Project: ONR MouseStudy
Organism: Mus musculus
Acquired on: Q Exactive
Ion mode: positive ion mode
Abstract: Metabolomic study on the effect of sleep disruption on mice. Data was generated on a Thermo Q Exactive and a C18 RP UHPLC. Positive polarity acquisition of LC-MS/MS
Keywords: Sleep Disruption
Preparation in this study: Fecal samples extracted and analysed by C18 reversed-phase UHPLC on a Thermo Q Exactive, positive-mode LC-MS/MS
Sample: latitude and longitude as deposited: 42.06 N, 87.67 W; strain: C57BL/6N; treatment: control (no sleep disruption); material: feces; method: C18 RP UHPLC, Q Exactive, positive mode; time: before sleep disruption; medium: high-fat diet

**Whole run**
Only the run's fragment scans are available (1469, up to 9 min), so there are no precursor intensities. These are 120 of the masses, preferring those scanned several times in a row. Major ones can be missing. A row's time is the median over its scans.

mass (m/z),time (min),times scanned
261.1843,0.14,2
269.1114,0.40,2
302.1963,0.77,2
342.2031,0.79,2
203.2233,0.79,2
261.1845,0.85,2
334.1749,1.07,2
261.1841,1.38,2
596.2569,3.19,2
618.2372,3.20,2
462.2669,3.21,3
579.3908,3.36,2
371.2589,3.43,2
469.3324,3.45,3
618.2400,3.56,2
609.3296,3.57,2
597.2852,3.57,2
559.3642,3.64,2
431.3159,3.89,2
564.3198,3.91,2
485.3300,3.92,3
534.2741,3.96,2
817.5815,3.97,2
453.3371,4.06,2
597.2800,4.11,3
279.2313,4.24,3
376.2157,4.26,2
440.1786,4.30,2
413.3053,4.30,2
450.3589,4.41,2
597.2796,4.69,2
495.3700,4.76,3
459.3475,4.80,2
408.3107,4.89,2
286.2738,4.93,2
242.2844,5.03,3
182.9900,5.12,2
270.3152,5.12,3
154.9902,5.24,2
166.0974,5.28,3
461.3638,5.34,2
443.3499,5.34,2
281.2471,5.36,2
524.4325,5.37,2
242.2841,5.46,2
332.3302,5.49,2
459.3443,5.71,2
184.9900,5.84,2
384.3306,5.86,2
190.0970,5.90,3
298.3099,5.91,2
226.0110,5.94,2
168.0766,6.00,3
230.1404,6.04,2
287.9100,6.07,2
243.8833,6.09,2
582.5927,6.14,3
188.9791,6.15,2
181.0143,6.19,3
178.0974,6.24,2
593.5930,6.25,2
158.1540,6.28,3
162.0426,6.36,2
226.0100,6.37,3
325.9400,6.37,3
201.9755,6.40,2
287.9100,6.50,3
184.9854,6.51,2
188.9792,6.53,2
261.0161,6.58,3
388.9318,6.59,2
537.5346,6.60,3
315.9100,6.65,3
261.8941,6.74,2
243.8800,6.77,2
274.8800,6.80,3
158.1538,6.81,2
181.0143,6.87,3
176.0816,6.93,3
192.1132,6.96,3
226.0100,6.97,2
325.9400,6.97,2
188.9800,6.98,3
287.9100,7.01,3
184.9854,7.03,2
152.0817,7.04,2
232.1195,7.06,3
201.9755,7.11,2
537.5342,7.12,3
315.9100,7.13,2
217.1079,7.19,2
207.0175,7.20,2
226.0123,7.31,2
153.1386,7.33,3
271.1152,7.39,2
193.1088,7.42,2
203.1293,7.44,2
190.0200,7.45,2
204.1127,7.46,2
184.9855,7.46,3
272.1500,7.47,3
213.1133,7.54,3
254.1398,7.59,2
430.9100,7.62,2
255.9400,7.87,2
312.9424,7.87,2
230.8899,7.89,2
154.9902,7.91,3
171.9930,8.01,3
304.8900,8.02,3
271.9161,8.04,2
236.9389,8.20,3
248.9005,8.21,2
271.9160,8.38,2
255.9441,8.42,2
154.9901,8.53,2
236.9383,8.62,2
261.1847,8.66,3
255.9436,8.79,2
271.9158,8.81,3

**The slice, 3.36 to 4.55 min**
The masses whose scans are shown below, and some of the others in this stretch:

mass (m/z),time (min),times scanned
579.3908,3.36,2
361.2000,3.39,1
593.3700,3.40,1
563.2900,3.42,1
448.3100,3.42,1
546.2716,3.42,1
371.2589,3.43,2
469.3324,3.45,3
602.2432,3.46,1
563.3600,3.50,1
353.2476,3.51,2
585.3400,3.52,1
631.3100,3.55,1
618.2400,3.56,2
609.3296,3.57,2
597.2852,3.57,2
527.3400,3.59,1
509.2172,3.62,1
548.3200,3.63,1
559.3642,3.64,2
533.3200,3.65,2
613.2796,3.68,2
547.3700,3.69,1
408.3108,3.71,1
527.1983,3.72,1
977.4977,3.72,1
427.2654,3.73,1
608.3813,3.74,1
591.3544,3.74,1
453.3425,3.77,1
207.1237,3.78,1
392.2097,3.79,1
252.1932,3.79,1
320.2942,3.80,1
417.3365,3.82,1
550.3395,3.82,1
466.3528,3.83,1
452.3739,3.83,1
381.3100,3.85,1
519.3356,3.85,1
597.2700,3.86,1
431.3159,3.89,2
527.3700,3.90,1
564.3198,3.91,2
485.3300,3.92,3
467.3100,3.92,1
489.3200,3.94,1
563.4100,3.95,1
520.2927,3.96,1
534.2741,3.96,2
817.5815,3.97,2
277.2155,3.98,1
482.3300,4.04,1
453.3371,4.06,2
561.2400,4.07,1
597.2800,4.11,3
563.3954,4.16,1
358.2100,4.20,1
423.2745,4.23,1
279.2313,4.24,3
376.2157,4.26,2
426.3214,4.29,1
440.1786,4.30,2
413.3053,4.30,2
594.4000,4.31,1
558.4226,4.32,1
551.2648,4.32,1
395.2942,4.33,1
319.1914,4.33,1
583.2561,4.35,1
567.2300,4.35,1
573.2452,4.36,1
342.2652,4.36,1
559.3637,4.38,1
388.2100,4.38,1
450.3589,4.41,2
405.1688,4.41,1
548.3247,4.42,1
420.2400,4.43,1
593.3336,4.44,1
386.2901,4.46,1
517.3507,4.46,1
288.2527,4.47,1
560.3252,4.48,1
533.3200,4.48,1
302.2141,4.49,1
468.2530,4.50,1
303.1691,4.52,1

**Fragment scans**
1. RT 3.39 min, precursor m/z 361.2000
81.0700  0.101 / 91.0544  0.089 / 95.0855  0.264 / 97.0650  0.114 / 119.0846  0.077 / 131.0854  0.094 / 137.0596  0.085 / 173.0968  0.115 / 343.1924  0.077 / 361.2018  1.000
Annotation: Tentatively Cortisone, CC12CCC(=O)C=C1CCC1C2C(=O)CC2(C)C1CCC2(O)C(=O)CO (C21H28O5, [M+H]+). (p = 0.65).
Chance of each structure for C21H28O5 [M+H]+: Cortisone, CC12CCC(=O)C=C1CCC1C2C(=O)CC2(C)C1CCC2(O)C(=O)CO: 0.65 | aldosterone hemiacetal, CC12CCC(=O)C=C1CCC1C2C2CC3(C(O)O2)C(C(=O)CO)CCC13: 0.12 | CC12CC(=O)C(=O)C=C1CCC1C2CCC2(C)C1CCC2(O)C(=O)CO: 0.05 | CC12CC(C(=O)O)C(=O)C=C1CCC1C2CCC2(C)C(C(=O)O)CCC12: 0.04 | not listed: 0.14

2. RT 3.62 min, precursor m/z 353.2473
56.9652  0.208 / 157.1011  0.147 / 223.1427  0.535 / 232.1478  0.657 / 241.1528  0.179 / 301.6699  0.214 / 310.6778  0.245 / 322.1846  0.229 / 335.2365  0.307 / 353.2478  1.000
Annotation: Precursor loses H2O to 335.2365. Ion formula C24H33O2+; adduct and structure open. A better scan would help confirm this.

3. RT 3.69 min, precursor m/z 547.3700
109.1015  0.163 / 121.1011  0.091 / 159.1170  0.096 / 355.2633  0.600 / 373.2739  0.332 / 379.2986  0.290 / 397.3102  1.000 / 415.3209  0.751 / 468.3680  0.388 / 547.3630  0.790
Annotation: By mass alone: 159.1170 C12H15+, 121.1011 C9H13+, 109.1015 C8H13+. Tentative formulas, best first: C31H51N2O6+, score 0.25.

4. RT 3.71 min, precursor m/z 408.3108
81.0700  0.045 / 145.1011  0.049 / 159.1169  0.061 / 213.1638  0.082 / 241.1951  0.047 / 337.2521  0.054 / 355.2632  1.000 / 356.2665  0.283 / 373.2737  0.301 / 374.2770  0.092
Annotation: Precursor loses H2O + NH3 to 373.2737. Fragment formulas: 373.2737 C24H37O3+, 355.2632 C24H35O2+. [M+NH4]+ of C24H38O4; a weak lead is 7alpha-hydroxy-3-oxo-5beta-cholan-24-oate, CC(CCC(=O)O)C1CCC2C3C(O)CC4CC(=O)CCC4(C)C3CCC12C or something close to it. (p = 0.69)

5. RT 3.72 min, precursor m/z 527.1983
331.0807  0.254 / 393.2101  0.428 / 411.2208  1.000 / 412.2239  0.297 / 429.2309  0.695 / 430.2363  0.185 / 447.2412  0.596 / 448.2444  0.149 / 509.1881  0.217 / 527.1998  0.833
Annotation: Precursor loses H2O to 509.1881, SO3 to 447.2412. Tentative formulas, best first: C23H35N4O6S2+, score 0.15.

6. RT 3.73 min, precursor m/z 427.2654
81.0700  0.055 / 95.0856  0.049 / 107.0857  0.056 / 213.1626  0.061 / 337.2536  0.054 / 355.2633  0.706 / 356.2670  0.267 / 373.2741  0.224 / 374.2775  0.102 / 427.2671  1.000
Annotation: Ion formula C21H40NaO7+; adduct and structure open. Another ion of the same compound would help confirm this.

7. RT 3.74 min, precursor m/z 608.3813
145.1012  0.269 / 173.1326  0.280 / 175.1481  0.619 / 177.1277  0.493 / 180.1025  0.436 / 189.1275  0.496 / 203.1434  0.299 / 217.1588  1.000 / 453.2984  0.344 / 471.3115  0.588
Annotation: By mass alone: 173.1326 C13H17+, 145.1012 C11H13+.

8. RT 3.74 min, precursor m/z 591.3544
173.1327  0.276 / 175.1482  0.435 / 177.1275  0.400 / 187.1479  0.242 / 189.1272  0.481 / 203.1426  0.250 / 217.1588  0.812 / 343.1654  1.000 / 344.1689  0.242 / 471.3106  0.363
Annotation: By mass alone: 173.1327 C13H17+. Tentative formulas, best first: C34H47N4O5+, score 0.13.

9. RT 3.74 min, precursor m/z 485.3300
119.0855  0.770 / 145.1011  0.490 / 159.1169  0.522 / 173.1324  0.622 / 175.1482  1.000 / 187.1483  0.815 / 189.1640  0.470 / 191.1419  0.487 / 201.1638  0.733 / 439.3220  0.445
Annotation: Fragments: 201.1638 C15H21+, 187.1483 C14H19+, 175.1482 C13H19+, 173.1324 C13H17+, 159.1169 C12H15+, 119.0855 C9H11+. C30H45O5+; most likely C30H44O5 as [M+H]+. No structure assigned. (p = 0.83)

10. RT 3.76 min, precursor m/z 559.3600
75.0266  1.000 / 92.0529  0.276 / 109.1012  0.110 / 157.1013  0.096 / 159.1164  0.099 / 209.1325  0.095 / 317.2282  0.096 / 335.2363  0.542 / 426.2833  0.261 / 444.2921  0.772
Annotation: By mass alone: 159.1164 C12H15+, 157.1013 C12H13+, 109.1012 C8H13+.

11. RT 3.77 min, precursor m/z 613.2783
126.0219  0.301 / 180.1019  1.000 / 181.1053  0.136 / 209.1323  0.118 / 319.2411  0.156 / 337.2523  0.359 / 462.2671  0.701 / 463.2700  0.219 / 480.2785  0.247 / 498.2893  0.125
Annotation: [M+NH4]+ of C26H45NO10S2; a weak lead is 3-Sulfocholyltaurine, CC(CCC(=O)NCCS(=O)(=O)O)C1CCC2C3C(O)CC4CC(OS(=O)(=O)O)CCC4(C)C3CC(O)C12C or something close to it. (p = 0.52).
Chance of each structure for C26H45NO10S2 [M+NH4]+: 3-Sulfocholyltaurine, CC(CCC(=O)NCCS(=O)(=O)O)C1CCC2C3C(O)CC4CC(OS(=O)(=O)O)CCC4(C)C3CC(O)C12C: 0.28 | CC(CCC(=O)NCCS(=O)(=O)O)C1CCC2C3C(OS(=O)(=O)O)CC4CC(O)CCC4(C)C3CC(O)C12C: 0.14 | CC(CCC(=O)NCCS(=O)(=O)O)C1CCC2C3C(O)CC4CC(O)CCC4(C)C3CC(OS(=O)(=O)O)C12C (in silico): 0.03 | not listed: 0.55

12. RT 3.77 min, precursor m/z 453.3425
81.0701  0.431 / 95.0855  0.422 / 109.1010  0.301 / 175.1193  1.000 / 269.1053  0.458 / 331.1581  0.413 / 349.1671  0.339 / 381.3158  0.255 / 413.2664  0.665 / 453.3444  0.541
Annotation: Tentative composition C24H45N4O4+. This spectrum alone may not be enough to confirm it. (p = 0.53)

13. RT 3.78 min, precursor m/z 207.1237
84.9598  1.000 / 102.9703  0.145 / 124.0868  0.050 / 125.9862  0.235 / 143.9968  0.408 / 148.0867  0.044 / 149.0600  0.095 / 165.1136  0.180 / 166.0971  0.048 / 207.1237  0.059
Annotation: Precursor loses C2H2O to 165.1136. Tentative composition C10H15N4O+. This spectrum alone may not be enough to confirm it. Some main peaks are unassigned, so the spectrum may be mixed.

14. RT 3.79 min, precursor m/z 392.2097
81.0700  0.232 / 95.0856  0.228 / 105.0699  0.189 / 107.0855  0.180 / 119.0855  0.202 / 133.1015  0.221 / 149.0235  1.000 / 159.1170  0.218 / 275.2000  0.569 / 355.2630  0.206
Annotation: Tentative composition C18H34NO6S+. A better scan would help confirm this. (p = 0.72)

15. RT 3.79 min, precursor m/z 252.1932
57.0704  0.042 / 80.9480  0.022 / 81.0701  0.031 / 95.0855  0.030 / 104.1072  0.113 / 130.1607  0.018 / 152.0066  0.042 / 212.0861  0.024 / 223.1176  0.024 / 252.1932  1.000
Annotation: C13H27NNaO2+; most likely C13H27NO2 as [M+Na]+. No structure assigned. Another ion of the same compound would help confirm this. (p = 0.76)

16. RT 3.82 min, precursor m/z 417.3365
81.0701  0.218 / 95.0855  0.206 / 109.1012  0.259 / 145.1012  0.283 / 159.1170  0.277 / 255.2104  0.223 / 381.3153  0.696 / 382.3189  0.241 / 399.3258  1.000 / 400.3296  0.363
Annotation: Precursor loses H2O to 399.3258, 2 H2O to 381.3153. C27H45O3+; most likely C27H48O5 as [M+H-2H2O]+. No structure assigned. (p = 0.89).
Chance of each structure for C27H48O5 [M+H-2H2O]+: CC(CO)CC(O)CC(C)C1CCC2C3C(O)CC4CC(O)CCC4(C)C3CC(O)C12C: 0.06 | Latimerol, CC(CCCC(CO)CO)C1CCC2C3C(O)CC4CC(O)CCC4(C)C3CC(O)C12C: 0.05 | 5beta-Bufol, CC(CCCC(C)(O)CO)C1CCC2C3C(O)CC4CC(O)CCC4(C)C3CC(O)C12C: 0.04 | not listed: 0.85

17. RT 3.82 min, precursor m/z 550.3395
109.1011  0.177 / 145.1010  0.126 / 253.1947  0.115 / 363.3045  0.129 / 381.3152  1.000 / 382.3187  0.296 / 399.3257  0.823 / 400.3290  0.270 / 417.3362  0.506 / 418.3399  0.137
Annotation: C27H52NO8S+; most likely C27H48O8S as [M+NH4]+. No structure assigned.

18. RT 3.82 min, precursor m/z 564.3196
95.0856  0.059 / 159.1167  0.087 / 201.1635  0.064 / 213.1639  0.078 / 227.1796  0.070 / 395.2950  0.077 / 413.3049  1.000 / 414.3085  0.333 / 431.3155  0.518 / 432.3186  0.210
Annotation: C27H50NO9S+; most likely C27H46O9S as [M+NH4]+. No structure assigned.

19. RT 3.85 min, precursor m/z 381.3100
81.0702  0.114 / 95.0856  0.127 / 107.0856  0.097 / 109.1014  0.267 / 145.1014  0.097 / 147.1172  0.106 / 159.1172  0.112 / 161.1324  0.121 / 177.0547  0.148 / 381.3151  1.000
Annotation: By mass alone: 161.1324 C12H17+, 159.1172 C12H15+, 109.1014 C8H13+, 95.0856 C7H11+, 81.0702 C6H9+.

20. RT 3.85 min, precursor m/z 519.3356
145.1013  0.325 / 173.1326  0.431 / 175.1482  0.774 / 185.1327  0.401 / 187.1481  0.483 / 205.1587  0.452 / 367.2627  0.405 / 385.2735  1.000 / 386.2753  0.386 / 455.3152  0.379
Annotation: Assigned product ions: 385.2735 C25H37O3+, 205.1587 C14H21O+, 187.1481 C14H19+, 175.1482 C13H19+. Tentative composition C30H47O7+. (p = 0.65)

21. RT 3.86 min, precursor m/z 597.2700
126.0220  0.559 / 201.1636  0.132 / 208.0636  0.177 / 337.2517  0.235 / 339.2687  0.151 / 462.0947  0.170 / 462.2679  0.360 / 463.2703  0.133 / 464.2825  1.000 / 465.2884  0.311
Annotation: No confident match or formula.

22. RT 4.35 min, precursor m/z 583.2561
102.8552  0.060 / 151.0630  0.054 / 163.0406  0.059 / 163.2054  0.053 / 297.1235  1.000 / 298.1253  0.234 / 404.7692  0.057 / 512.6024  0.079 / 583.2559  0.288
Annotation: Tentative composition C33H35N4O6+. (p = 0.65)

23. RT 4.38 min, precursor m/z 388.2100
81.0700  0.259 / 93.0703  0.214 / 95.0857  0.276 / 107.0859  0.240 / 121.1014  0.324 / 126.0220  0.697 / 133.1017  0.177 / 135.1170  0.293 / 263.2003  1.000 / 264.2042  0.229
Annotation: By mass alone: 135.1170 C10H15+, 121.1014 C9H13+, 107.0859 C8H11+, 95.0857 C7H11+, 81.0700 C6H9+.

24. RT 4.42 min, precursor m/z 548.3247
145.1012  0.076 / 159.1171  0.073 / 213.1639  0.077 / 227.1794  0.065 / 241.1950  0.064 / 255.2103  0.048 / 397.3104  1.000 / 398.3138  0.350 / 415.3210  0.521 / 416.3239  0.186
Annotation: C27H50NO8S+; most likely C27H46O8S as [M+NH4]+. No structure assigned.

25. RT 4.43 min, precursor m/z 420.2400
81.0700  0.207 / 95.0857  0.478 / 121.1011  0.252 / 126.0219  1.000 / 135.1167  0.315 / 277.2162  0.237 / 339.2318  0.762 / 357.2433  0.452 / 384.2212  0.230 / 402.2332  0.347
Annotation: Precursor loses 2 H2O to 384.2212. C20H38NO6S+; most likely C20H37NO6S as [M+H]+. No structure assigned. A better scan would help confirm this. (p = 0.71)

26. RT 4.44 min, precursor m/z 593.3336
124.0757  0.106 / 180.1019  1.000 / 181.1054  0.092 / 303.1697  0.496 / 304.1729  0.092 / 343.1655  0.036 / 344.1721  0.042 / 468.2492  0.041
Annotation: Peaks explained: 468.2492 C26H34N3O5+, 303.1697 C17H23N2O3+, 180.1019 C10H14NO2+, 124.0757 C7H10NO+. Tentatively Urobilinogen, CCC1=C(C)C(Cc2[nH]c(Cc3[nH]c(CC4NC(=O)C(C)=C4CC)c(C)c3CCC(=O)O)c(CCC(=O)O)c2C)NC1=O (C33H44N4O6, [M+H]+). (p = 0.65). Class: Tetrapyrroles and derivatives.
Chance of each structure for C33H44N4O6 [M+H]+: Urobilinogen, CCC1=C(C)C(Cc2[nH]c(Cc3[nH]c(CC4NC(=O)C(C)=C4CC)c(C)c3CCC(=O)O)c(CCC(=O)O)c2C)NC1=O: 0.65 | CCC1=C(C)C(Cc2[nH]c(Cc3[nH]c(CC4NC(=O)C(CC)=C4C)c(C)c3CCC(=O)O)c(CCC(=O)O)c2C)NC1=O: 0.06 | not listed: 0.29

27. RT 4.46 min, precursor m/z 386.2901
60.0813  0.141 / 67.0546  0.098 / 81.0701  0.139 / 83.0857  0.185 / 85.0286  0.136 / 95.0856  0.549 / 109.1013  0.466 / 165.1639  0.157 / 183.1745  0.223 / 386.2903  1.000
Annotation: Peaks explained: 183.1745 C12H23O+, 109.1013 C8H13+, 95.0856 C7H11+, 83.0857 C6H11+. C21H40NO5+; most likely C21H39NO5 as [M+H]+. No structure assigned. (p = 0.84)

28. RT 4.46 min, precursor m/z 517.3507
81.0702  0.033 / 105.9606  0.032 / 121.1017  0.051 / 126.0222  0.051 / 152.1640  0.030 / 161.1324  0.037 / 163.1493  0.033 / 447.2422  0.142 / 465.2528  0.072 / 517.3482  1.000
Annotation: Ion formula C29H50NaO6+; adduct and structure open. Another ion of the same compound would help confirm this.

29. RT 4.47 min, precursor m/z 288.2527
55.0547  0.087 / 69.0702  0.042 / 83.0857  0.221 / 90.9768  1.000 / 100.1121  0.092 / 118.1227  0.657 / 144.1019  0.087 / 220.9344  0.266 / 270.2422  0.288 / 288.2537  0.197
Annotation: Precursor loses H2O to 270.2422. C16H34NO3+; most likely C16H33NO3 as [M+H]+. No structure assigned.

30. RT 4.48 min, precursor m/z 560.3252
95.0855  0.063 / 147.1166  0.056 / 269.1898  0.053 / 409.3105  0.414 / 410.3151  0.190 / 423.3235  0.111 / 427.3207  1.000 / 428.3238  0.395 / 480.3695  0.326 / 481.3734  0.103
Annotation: Precursor loses SO3 to 480.3695. Tentative composition C28H50NO8S+.

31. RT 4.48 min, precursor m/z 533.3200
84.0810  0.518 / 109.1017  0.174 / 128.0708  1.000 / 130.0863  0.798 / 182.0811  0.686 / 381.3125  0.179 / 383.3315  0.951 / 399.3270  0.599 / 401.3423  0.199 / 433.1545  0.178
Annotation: By mass alone: 109.1017 C8H13+, 84.0810 C5H10N+. Often a marker: 84.0810 (lysine or pipecolate immonium); isomers are possible. Tentative formulas, best first: C29H45N2O7+, score 0.09.

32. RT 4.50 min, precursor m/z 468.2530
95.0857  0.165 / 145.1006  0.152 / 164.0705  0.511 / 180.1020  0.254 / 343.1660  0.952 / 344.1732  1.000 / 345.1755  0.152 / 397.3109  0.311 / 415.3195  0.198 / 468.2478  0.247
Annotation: By mass alone: 95.0857 C7H11+.

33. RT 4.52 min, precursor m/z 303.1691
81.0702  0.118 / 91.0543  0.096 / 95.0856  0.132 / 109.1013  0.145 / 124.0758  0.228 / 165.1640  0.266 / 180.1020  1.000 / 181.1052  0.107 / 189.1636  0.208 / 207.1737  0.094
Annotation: By mass alone: 165.1640 C12H21+, 109.1013 C8H13+, 95.0856 C7H11+, 91.0543 C7H7+, 81.0702 C6H9+. Tentative formulas, best first: C17H23N2O3+, score 0.17.

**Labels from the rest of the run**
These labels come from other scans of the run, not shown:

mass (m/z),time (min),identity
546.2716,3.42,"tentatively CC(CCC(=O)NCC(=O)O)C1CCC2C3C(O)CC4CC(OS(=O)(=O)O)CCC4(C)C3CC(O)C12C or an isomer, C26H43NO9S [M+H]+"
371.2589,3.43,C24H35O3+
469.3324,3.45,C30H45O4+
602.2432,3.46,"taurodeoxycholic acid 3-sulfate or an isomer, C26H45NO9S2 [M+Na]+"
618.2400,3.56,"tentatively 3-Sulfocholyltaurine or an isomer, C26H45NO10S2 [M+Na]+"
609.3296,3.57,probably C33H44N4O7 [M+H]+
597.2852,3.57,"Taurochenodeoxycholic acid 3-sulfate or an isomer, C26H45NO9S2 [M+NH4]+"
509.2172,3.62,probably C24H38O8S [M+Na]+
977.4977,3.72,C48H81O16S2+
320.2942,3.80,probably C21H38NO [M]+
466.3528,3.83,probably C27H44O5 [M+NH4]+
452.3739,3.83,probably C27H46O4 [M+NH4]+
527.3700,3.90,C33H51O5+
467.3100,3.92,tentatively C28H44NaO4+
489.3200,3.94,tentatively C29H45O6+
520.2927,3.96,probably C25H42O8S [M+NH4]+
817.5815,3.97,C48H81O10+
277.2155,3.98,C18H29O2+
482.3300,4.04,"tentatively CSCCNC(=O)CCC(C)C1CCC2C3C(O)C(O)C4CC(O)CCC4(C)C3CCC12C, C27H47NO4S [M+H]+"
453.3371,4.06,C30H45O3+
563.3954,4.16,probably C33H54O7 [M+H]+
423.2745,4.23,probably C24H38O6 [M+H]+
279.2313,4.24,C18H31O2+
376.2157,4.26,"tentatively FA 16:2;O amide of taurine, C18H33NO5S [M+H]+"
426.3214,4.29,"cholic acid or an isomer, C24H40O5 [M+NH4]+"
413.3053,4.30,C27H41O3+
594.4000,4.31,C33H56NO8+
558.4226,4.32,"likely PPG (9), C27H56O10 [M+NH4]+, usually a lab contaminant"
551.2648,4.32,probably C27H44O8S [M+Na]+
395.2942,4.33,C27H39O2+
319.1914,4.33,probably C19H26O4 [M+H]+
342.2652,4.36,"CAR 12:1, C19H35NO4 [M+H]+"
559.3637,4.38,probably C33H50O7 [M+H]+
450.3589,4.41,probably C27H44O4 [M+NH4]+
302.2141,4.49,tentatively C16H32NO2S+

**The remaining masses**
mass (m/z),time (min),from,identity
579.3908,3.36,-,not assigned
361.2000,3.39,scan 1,"tentatively Cortisone, C21H28O5 [M+H]+"
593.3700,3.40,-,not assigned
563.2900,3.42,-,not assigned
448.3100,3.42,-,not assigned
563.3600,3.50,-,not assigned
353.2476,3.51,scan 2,probably C24H33O2+
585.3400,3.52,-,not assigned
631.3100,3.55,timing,probably [M+Na]+ of the molecule that gives 609.3296 (C33H44N4O7)
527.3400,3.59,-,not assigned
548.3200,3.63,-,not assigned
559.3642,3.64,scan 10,not assigned
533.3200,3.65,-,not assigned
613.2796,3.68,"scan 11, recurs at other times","tentatively 3-Sulfocholyltaurine or an isomer, C26H45NO10S2 [M+NH4]+ (perhaps background, or a peak's tail)"
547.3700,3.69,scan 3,not assigned
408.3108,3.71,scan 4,"tentatively 7alpha-hydroxy-3-oxo-5beta-cholan-24-oate or an isomer, C24H38O4 [M+NH4]+"
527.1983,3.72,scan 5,not assigned
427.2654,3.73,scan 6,probably C21H40NaO7+
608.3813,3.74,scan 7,not assigned
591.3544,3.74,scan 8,not assigned
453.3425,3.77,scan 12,tentatively C24H45N4O4+
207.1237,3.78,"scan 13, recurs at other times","tentatively C10H15N4O+ (the spectrum may be mixed) (perhaps background, or a peak's tail)"
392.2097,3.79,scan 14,tentatively C18H34NO6S+
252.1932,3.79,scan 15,probably C13H27NO2 [M+Na]+
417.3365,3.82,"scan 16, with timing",probably [M+H-H2O]+ of the molecule that gives 452.3739 (C27H46O4)
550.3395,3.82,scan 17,probably C27H48O8S [M+NH4]+
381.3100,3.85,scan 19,not assigned
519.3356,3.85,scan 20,tentatively C30H47O7+
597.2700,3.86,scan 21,not assigned
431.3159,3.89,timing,probably [M+H-H2O]+ of the molecule that gives 466.3528 (C27H44O5)
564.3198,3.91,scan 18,probably C27H46O9S [M+NH4]+
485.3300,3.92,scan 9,probably C30H44O5 [M+H]+
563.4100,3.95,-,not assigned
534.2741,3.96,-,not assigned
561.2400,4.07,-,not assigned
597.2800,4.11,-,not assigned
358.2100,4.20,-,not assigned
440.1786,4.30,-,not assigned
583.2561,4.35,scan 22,tentatively C33H35N4O6+
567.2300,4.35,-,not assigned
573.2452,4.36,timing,probably [M+2Na-H]+ of the molecule that gives 551.2648 (C27H44O8S)
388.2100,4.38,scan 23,not assigned
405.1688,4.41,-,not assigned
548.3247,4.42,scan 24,probably C27H46O8S [M+NH4]+
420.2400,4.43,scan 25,probably C20H37NO6S [M+H]+
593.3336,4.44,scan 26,"tentatively Urobilinogen, C33H44N4O6 [M+H]+"
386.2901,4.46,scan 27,probably C21H39NO5 [M+H]+
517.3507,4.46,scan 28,probably C29H50NaO6+
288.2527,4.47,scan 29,probably C16H33NO3 [M+H]+
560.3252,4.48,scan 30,tentatively C28H50NO8S+
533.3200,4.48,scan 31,not assigned
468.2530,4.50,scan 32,not assigned
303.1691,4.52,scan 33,not assigned

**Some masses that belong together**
- At 3.57 min, 2 masses probably come from one molecule, C33H44N4O7: 609.3296 [M+H]+ and 631.3100 [M+Na]+.
- At 3.83 min, 2 masses probably come from one molecule, C27H44O5: 466.3528 [M+NH4]+ and 431.3159 [M+H-H2O]+.
- At 3.83 min, 2 masses probably come from one molecule, C27H46O4: 452.3739 [M+NH4]+ and 417.3365 [M+H-H2O]+.
- At 4.32 min, 2 masses probably come from one molecule, C27H44O8S: 551.2648 [M+Na]+ and 573.2452 [M+2Na-H]+.